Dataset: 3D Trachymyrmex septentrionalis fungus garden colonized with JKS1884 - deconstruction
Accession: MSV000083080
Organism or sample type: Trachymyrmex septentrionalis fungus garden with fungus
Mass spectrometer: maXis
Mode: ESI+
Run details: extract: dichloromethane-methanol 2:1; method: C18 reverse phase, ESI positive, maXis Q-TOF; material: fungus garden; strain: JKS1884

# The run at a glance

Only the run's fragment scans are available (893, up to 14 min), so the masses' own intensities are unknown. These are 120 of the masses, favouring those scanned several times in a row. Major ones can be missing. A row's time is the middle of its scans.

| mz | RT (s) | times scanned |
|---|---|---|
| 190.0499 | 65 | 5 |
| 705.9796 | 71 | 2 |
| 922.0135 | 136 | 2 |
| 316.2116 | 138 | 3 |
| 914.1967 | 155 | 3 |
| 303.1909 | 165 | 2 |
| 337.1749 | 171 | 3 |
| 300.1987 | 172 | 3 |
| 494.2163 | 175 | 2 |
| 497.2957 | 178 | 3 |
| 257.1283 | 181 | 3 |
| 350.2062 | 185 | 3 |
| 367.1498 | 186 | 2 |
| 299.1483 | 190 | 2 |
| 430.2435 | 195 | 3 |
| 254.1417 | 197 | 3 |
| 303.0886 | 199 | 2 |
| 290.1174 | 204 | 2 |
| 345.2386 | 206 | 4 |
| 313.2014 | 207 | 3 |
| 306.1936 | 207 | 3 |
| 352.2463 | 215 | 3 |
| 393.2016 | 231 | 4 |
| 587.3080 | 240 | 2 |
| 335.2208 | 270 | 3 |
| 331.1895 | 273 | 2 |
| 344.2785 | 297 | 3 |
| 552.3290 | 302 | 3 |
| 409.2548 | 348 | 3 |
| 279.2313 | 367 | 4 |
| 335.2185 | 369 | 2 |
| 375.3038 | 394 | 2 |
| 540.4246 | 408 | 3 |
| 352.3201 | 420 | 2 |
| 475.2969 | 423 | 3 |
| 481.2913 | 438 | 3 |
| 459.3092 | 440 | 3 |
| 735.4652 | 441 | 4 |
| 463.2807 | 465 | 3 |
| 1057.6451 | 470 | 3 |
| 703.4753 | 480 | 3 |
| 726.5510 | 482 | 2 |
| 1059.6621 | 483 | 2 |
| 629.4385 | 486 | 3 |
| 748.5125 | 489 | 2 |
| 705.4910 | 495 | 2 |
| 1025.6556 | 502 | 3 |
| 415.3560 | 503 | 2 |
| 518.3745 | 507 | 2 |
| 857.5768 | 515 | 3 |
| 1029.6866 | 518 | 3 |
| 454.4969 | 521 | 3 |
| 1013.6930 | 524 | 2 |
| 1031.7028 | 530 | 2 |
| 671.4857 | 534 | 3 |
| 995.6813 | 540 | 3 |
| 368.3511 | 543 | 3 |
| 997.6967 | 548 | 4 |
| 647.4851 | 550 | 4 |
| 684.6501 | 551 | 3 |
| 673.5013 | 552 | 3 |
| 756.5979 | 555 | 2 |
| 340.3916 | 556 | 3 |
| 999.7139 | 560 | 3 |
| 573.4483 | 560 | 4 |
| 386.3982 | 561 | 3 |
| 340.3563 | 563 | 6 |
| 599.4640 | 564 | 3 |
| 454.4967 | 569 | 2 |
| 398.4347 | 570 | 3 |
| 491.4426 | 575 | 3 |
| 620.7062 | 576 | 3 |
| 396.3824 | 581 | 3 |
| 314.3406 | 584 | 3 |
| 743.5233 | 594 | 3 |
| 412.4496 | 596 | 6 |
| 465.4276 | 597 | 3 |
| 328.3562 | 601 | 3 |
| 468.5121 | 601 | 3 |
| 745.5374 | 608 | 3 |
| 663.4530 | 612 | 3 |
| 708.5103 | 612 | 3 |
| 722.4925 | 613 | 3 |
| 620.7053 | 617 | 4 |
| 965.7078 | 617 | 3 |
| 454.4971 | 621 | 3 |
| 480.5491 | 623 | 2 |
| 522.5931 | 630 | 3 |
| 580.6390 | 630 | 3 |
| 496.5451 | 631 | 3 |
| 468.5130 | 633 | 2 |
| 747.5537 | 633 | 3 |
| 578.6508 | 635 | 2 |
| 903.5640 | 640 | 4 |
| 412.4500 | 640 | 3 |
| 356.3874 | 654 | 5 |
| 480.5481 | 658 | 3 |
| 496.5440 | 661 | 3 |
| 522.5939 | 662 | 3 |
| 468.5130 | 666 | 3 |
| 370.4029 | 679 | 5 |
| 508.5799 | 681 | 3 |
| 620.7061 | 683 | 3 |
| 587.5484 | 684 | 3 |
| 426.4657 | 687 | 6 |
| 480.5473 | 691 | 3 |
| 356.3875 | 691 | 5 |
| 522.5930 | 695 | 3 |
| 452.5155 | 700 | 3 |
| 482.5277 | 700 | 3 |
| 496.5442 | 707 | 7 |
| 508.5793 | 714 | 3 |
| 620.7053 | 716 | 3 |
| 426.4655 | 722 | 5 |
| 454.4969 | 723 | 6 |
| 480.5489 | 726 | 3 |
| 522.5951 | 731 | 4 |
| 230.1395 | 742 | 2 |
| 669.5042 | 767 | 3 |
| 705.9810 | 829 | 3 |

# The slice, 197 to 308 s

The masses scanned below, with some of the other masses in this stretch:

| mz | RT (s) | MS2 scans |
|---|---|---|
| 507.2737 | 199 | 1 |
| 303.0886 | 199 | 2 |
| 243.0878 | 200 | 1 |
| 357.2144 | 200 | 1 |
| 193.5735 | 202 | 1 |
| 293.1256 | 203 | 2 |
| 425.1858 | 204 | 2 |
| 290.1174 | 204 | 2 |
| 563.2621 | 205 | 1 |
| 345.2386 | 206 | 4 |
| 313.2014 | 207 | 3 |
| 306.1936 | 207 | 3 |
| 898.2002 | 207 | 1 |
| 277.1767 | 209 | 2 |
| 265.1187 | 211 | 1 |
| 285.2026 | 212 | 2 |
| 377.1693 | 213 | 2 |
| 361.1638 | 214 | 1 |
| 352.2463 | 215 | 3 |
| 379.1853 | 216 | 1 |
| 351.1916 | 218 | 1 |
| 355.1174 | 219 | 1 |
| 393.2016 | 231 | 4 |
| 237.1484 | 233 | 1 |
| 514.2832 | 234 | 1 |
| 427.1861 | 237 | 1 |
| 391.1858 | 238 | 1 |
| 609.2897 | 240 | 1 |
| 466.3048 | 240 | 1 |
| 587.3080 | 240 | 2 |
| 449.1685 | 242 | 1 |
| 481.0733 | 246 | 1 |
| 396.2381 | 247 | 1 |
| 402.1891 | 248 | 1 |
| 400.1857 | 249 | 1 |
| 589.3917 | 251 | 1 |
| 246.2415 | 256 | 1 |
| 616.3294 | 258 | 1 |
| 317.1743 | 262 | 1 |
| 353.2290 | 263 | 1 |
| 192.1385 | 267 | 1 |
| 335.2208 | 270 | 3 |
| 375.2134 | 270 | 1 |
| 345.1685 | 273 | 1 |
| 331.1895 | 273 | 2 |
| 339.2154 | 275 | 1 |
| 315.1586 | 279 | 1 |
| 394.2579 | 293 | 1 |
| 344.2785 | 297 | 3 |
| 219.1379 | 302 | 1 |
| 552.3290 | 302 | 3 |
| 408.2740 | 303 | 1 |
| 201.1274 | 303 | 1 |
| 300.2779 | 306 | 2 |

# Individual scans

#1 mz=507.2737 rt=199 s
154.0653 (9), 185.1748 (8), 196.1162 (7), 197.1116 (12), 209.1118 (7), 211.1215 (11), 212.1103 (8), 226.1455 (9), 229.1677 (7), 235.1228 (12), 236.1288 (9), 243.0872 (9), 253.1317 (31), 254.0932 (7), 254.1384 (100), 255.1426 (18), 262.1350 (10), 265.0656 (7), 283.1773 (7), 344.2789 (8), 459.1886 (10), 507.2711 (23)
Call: Tentative composition C32H35N4O2+. A better scan would help confirm this. Much of the strong signal is not assigned to this ion.

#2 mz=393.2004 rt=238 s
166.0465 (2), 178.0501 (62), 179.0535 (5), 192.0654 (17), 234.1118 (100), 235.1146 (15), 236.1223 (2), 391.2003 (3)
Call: Tentative composition C20H29N2O6+.
Annotated peaks: 178.0501: C9H8NO3+ | 192.0654: C10H10NO3+ | 234.1118: C13H16NO3+

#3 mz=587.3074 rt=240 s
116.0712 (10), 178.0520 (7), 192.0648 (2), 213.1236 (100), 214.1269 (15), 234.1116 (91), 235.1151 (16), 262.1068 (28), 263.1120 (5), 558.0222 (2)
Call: Tentative composition C30H43N4O8+. Another ion of the same compound would help confirm this.
Annotated peaks: 116.0712: C5H10NO2+ | 213.1236: C10H17N2O3+ | 234.1116: C13H16NO3+ | 262.1068: C14H16NO4+

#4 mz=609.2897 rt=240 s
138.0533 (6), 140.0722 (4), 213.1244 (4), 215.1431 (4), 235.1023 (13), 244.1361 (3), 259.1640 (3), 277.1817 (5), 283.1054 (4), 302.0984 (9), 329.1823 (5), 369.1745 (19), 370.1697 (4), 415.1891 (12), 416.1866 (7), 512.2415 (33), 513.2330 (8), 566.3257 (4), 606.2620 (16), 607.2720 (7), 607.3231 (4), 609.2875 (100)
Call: Likely formula C30H42N4O8 ([M+Na]+, ion C30H42N4NaO8+). A better scan would help confirm this.
Annotated peaks: 138.0533: C5H9NNaO2+ | 215.1431: C15H19O+ | 235.1023: C5H16N4NaO5+ | 369.1745: C14H26N4NaO6+ | 512.2415: C27H34N3O7+ (C3H8NNaO lost) | 609.2875: C30H42N4NaO8+ precursor

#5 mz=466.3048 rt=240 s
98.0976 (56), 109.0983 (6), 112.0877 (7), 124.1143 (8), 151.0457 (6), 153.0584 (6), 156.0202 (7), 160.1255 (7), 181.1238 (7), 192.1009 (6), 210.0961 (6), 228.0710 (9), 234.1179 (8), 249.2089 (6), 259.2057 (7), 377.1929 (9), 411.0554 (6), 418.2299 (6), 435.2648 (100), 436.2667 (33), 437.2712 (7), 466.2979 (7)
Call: Tentative composition C28H40N3O3+.
Annotated peaks: 112.0877: C5H10N3+ | 259.2057: C18H27O+ | 435.2648: C27H35N2O3+ (CH5N lost)

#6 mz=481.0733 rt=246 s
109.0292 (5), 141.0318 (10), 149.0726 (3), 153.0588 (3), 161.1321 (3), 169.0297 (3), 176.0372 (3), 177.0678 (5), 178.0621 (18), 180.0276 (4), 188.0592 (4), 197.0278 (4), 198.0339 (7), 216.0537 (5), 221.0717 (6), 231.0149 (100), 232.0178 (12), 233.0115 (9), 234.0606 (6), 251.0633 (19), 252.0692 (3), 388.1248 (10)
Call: Likely formula C20H20N2O8S2 ([M+H]+, ion C20H21N2O8S2+).
Annotated peaks: 109.0292: C6H5O2+ | 178.0621: C10H10O3+• | 197.0278: C9H9O3S+ | 221.0717: C14H9N2O+ | 233.0115: C8H9O6S+ | 251.0633: C15H11N2S+
Ranked candidates for C20H20N2O8S2 [M+H]+: Gliovirin, COc1ccc(C2SSC34CC56OC5C=CC(O)C6ON3C(=O)C2NC4=O)c(O)c1OC (18%) | COc1ccc(C2SC3NC(=O)C4(CC56OC5C=CC(O)C6ON4C3=O)S2)c(O)c1OC (6%) | not listed (76%)

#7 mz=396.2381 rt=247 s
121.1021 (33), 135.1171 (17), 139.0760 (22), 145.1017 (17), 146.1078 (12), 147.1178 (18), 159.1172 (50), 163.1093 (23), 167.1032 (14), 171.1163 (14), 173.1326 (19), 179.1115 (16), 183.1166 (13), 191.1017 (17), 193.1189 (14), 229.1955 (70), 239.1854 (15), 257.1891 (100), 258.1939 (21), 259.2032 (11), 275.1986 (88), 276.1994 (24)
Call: Tentative composition C21H34NO6+.
Annotated peaks: 121.1021: C9H13+ | 135.1171: C10H15+ | 139.0760: C8H11O2+ | 145.1017: C11H13+ | 147.1178: C11H15+ | 159.1172: C12H15+ | 171.1163: C13H15+ | 173.1326: C13H17+ | 183.1166: C14H15+ | 229.1955: C17H25+ | 257.1891: C18H25O+

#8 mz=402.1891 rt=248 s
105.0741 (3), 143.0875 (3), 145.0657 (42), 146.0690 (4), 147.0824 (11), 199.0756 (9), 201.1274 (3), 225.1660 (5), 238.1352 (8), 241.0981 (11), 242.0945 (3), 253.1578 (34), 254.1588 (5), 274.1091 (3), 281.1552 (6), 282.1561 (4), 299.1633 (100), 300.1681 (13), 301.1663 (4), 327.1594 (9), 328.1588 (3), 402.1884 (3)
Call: Tentative composition C22H28NO6+.
Annotated peaks: 145.0657: C10H9O+ | 199.0756: C13H11O2+ | 253.1578: C18H21O+ | 281.1552: C19H21O2+ | 299.1633: C19H23O3+ | 327.1594: C20H23O4+ (C2H5NO2 lost) | 402.1884: C22H28NO6+ precursor

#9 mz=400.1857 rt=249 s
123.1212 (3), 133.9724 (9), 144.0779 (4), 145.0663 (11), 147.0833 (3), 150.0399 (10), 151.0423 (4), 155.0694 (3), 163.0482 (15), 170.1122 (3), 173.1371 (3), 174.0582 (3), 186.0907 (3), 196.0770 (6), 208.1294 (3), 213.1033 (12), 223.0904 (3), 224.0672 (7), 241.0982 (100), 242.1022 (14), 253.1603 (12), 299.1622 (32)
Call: Likely formula C21H25N3O5 ([M+H]+, ion C21H26N3O5+). Likely class: Carboxylic acids and derivatives.
Annotated peaks: 150.0399: C4H8NO5+ | 213.1033: C13H13N2O+ | 224.0672: C9H10N3O4+ | 241.0982: C14H13N2O2+ | 253.1603: C18H21O+ | 299.1622: C17H21N3O2+•

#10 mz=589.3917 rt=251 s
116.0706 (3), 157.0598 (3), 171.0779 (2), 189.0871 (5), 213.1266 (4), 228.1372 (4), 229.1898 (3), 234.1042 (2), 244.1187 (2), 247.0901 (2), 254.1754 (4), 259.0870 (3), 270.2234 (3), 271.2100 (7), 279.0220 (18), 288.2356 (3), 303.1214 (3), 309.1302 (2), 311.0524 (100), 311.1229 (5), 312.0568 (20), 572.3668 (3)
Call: Tentative composition C27H53N6O8+. A better scan would help confirm this.

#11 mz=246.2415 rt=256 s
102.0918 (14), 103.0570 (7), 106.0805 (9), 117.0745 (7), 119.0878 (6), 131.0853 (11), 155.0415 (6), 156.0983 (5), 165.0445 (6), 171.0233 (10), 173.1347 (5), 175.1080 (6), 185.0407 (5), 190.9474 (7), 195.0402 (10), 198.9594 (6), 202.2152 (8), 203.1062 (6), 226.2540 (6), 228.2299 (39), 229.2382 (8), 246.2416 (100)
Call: Tentative composition C14H32NO2+. A better scan would help confirm this.

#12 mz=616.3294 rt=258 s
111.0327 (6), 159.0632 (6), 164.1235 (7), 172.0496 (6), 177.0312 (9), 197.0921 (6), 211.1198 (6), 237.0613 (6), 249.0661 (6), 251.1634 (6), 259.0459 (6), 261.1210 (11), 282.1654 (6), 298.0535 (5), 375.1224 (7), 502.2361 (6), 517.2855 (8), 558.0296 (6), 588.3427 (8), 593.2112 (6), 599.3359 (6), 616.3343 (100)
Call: Likely formula C29H47N5O8 ([M+Na]+, ion C29H47N5NaO8+). Likely class: Peptidomimetics. Another ion of the same compound would help confirm this.
Annotated peaks: 159.0632: C5H12NaO4+ | 172.0496: C9H9NaO2+• | 177.0312: C11H6NaO+ | 197.0921: C9H13N2O3+ | 249.0661: C15H9N2O2+ | 261.1210: C12H18N2NaO3+ | 282.1654: C10H24N3O6+ | 517.2855: C24H40N5NaO6+• | 616.3343: C29H47N5NaO8+ precursor

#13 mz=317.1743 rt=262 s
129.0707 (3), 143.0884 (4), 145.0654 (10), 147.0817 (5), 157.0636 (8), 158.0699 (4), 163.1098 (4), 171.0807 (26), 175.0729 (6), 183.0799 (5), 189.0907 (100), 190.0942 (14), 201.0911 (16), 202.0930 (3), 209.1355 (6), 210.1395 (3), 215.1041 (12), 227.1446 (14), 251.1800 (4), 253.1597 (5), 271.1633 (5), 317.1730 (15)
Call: The ion is C19H25O4+. A better scan would help confirm this.
Annotated peaks: 145.0654: C10H9O+ | 171.0807: C12H11O+ | 183.0799: C13H11O+ | 189.0907: C12H13O2+ | 201.0911: C13H13O2+ | 253.1597: C18H21O+ (CH2O2 + H2O lost) | 317.1730: C19H25O4+ precursor

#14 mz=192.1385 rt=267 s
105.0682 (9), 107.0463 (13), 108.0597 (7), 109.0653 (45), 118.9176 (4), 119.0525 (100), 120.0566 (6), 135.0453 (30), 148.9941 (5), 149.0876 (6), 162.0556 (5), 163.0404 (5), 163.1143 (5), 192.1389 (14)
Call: The ion is C12H18NO+. Much of the strong signal is not assigned to this ion.

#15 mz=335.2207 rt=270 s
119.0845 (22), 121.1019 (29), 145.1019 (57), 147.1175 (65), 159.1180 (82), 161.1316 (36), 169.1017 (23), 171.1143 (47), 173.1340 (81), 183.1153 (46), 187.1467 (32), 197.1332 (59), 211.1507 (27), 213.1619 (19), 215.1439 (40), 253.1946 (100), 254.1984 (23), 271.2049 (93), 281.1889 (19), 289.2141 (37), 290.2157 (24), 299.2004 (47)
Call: The ion is C20H31O4+. A better scan would help confirm this.

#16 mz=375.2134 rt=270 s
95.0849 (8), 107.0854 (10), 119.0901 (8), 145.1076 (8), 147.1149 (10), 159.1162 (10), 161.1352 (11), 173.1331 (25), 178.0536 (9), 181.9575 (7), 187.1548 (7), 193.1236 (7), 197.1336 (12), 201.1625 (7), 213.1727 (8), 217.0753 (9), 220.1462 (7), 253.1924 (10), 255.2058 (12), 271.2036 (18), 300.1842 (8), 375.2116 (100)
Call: Fragments with one fitting formula: 173.1331 C13H17+, 159.1162 C12H15+, 145.1076 C5H13N4O+, 107.0854 C8H11+, 95.0849 C7H11+.

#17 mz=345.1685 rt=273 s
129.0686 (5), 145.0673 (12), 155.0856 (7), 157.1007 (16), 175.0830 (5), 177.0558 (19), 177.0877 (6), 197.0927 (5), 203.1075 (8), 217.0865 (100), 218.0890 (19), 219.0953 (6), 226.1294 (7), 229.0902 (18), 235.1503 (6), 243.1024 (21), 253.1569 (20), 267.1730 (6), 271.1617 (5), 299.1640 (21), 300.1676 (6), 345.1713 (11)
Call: The ion is C20H25O5+. A better scan would help confirm this.
Annotated peaks: 155.0856: C12H11+ | 157.1007: C12H13+ | 203.1075: C13H15O2+ | 217.0865: C13H13O3+ | 243.1024: C15H15O3+ | 299.1640: C19H23O3+ (CH2O2 lost) | 345.1713: C20H25O5+ precursor

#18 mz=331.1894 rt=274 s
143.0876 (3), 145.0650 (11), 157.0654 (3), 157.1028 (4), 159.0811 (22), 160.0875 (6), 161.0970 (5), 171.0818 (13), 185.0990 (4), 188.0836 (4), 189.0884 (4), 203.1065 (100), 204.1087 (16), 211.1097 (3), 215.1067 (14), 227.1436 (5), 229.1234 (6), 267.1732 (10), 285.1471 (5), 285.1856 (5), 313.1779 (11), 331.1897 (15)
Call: Likely 15-Hydroxy-7-oxodehydroabietic acid, CC(C)(O)c1ccc2c(c1)C(=O)CC1C(C)(C(=O)O)CCCC21C or a close isomer (C20H26O4, [M+H]+). Likely class: Prenol lipids.
Annotated peaks: 145.0650: C10H9O+ | 159.0811: C11H11O+ | 161.0970: C11H13O+ | 203.1065: C13H15O2+ | 215.1067: C14H15O2+ | 227.1436: C16H19O+ | 229.1234: C15H17O2+ | 267.1732: C19H23O+ (CH2O2 + H2O lost) | 285.1471: C18H21O3+ (C2H6O lost) | 285.1856: C19H25O2+ (CH2O2 lost) | 331.1897: C20H27O4+ precursor
Ranked candidates for C20H26O4 [M+H]+: 15-Hydroxy-7-oxodehydroabietic acid, CC(C)(O)c1ccc2c(c1)C(=O)CC1C(C)(C(=O)O)CCCC21C (32%) | not listed (68%)

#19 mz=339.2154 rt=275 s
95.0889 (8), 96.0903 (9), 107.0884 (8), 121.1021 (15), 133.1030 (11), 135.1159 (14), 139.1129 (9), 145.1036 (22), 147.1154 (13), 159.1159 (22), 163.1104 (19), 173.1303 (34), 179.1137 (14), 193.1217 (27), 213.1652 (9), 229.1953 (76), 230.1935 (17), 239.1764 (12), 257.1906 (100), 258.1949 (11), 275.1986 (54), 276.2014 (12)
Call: The ion is C19H31O5+. A better scan would help confirm this.

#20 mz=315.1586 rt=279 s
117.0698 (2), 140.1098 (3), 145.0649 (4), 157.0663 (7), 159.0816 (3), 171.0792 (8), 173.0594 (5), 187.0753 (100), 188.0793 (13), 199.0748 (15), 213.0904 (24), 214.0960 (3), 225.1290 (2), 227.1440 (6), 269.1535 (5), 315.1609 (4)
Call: Tentatively CC(=O)c1ccc2c(c1)C(=O)CC1C(C)(C(=O)O)CCCC21C (C19H22O4, [M+H]+). Likely class: Prenol lipids.
Annotated peaks: 145.0649: C10H9O+ | 173.0594: C11H9O2+ | 187.0753: C12H11O2+ | 199.0748: C13H11O2+ | 213.0904: C14H13O2+ | 227.1440: C16H19O+ (C3H4O3 lost) | 269.1535: C18H21O2+ (CH2O2 lost) | 315.1609: C19H23O4+ precursor
Ranked candidates for C19H22O4 [M+H]+: CC(=O)c1ccc2c(c1)C(=O)CC1C(C)(C(=O)O)CCCC21C (60%) | not listed (40%)

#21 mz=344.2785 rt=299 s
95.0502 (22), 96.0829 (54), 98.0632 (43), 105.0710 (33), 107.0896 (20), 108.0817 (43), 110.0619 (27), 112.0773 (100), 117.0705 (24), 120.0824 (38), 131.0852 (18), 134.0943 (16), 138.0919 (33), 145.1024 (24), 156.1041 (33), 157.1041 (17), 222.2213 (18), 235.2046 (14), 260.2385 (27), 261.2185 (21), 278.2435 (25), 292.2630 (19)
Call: Tentative composition C19H38NO4+.

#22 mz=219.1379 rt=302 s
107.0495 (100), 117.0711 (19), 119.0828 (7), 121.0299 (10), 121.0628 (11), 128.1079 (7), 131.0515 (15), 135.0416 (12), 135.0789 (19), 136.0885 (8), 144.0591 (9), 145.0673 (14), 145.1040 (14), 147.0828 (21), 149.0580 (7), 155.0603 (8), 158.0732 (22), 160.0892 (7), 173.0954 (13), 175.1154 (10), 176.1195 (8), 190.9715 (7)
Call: Likely formula C14H18O2 ([M+H]+, ion C14H19O2+).

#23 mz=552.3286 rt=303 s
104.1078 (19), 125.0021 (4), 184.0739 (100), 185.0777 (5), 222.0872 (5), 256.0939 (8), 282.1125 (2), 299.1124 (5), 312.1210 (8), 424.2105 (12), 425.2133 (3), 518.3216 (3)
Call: Tentatively the lipid LPC 18:2;O2 (C26H50NO9P, [M+H]+).
Annotated peaks: 104.1078: C5H14NO+ | 184.0739: C5H15NO4P+ | 256.0939: C8H19NO6P+ | 312.1210: C11H23NO7P+ | 424.2105: C18H35NO8P+

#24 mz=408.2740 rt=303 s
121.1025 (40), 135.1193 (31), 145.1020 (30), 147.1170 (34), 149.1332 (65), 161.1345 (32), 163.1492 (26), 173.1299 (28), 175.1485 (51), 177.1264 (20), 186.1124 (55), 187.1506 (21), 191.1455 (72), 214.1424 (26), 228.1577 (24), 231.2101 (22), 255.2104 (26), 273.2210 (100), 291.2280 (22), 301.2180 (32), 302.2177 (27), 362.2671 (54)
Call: Tentative composition C23H38NO5+. A better scan would help confirm this.

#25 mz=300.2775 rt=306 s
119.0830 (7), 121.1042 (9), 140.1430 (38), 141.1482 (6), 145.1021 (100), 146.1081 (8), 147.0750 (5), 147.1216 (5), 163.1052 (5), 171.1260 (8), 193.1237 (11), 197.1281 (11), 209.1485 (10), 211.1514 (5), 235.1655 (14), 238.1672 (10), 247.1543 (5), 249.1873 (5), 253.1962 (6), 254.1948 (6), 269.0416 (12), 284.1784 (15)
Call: Unknown.

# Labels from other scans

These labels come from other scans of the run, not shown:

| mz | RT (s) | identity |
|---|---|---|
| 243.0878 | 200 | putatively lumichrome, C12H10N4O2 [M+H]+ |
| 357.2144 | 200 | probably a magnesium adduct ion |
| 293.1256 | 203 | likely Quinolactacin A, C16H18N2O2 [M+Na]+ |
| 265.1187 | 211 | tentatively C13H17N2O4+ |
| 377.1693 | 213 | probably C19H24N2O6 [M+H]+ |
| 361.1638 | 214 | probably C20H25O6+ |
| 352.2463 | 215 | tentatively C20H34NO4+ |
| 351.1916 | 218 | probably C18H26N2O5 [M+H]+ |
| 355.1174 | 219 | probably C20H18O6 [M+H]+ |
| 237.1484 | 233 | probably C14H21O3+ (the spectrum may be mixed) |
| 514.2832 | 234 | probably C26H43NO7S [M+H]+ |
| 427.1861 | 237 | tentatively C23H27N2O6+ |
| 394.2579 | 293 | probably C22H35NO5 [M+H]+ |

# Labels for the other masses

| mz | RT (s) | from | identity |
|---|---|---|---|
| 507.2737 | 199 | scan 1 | tentatively C32H35N4O2+ (the spectrum may be mixed) |
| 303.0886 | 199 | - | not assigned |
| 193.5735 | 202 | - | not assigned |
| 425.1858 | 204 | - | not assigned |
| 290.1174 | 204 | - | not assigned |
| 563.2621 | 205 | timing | probably [2M+Na]+ of the molecule that gives 293.1256 (likely Quinolactacin A) |
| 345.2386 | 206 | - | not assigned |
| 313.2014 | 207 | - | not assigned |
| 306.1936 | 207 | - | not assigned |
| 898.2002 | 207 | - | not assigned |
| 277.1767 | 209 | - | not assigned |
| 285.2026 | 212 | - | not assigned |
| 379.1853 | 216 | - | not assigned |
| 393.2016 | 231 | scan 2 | tentatively C20H29N2O6+ |
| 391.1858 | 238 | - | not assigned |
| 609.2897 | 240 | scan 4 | probably C30H42N4O8 [M+Na]+ |
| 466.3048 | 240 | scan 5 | tentatively C28H40N3O3+ |
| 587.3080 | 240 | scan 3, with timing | probably [M+H]+ of the molecule that gives 609.2897 (C30H42N4O8) |
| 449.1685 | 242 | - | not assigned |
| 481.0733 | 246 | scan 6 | probably C20H20N2O8S2 [M+H]+ |
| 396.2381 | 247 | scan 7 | tentatively C21H34NO6+ |
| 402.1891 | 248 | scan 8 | tentatively C22H28NO6+ |
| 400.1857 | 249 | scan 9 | probably C21H25N3O5 [M+H]+ |
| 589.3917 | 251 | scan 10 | tentatively C27H53N6O8+ |
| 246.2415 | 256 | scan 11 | tentatively C14H32NO2+ |
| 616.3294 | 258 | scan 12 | probably C29H47N5O8 [M+Na]+ |
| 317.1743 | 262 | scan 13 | probably C19H25O4+ |
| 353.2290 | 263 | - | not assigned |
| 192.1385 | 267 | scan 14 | probably C12H18NO+ (the spectrum may be mixed) |
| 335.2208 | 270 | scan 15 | probably C20H31O4+ |
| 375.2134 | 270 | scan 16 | not assigned |
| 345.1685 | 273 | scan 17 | probably C20H25O5+ |
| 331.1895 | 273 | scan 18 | likely 15-Hydroxy-7-oxodehydroabietic acid or an isomer, C20H26O4 [M+H]+ |
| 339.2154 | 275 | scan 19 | probably C19H31O5+ |
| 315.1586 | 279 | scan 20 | tentatively CC(=O)c1ccc2c(c1)C(=O)CC1C(C)(C(=O)O)CCCC21C, C19H22O4 [M+H]+ |
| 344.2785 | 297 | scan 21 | tentatively C19H38NO4+ |
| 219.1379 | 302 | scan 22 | probably C14H18O2 [M+H]+ |
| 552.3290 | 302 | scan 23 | tentatively LPC 18:2;O2, C26H50NO9P [M+H]+ |
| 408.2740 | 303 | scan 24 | tentatively C23H38NO5+ |
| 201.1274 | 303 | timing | probably [M+H-H2O]+ of the molecule that gives 219.1379 (C14H18O2) |
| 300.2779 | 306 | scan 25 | not assigned |

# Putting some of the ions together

- At 203 s, 2 masses probably come from one molecule, likely Quinolactacin A (C16H18N2O2): 293.1256 [M+Na]+ and 563.2621 [2M+Na]+.
- At 240 s, 2 masses probably come from one molecule, C30H42N4O8: 609.2897 [M+Na]+ and 587.3080 [M+H]+.
- At 302 s, 2 masses probably come from one molecule, C14H18O2: 219.1379 [M+H]+ and 201.1274 [M+H-H2O]+.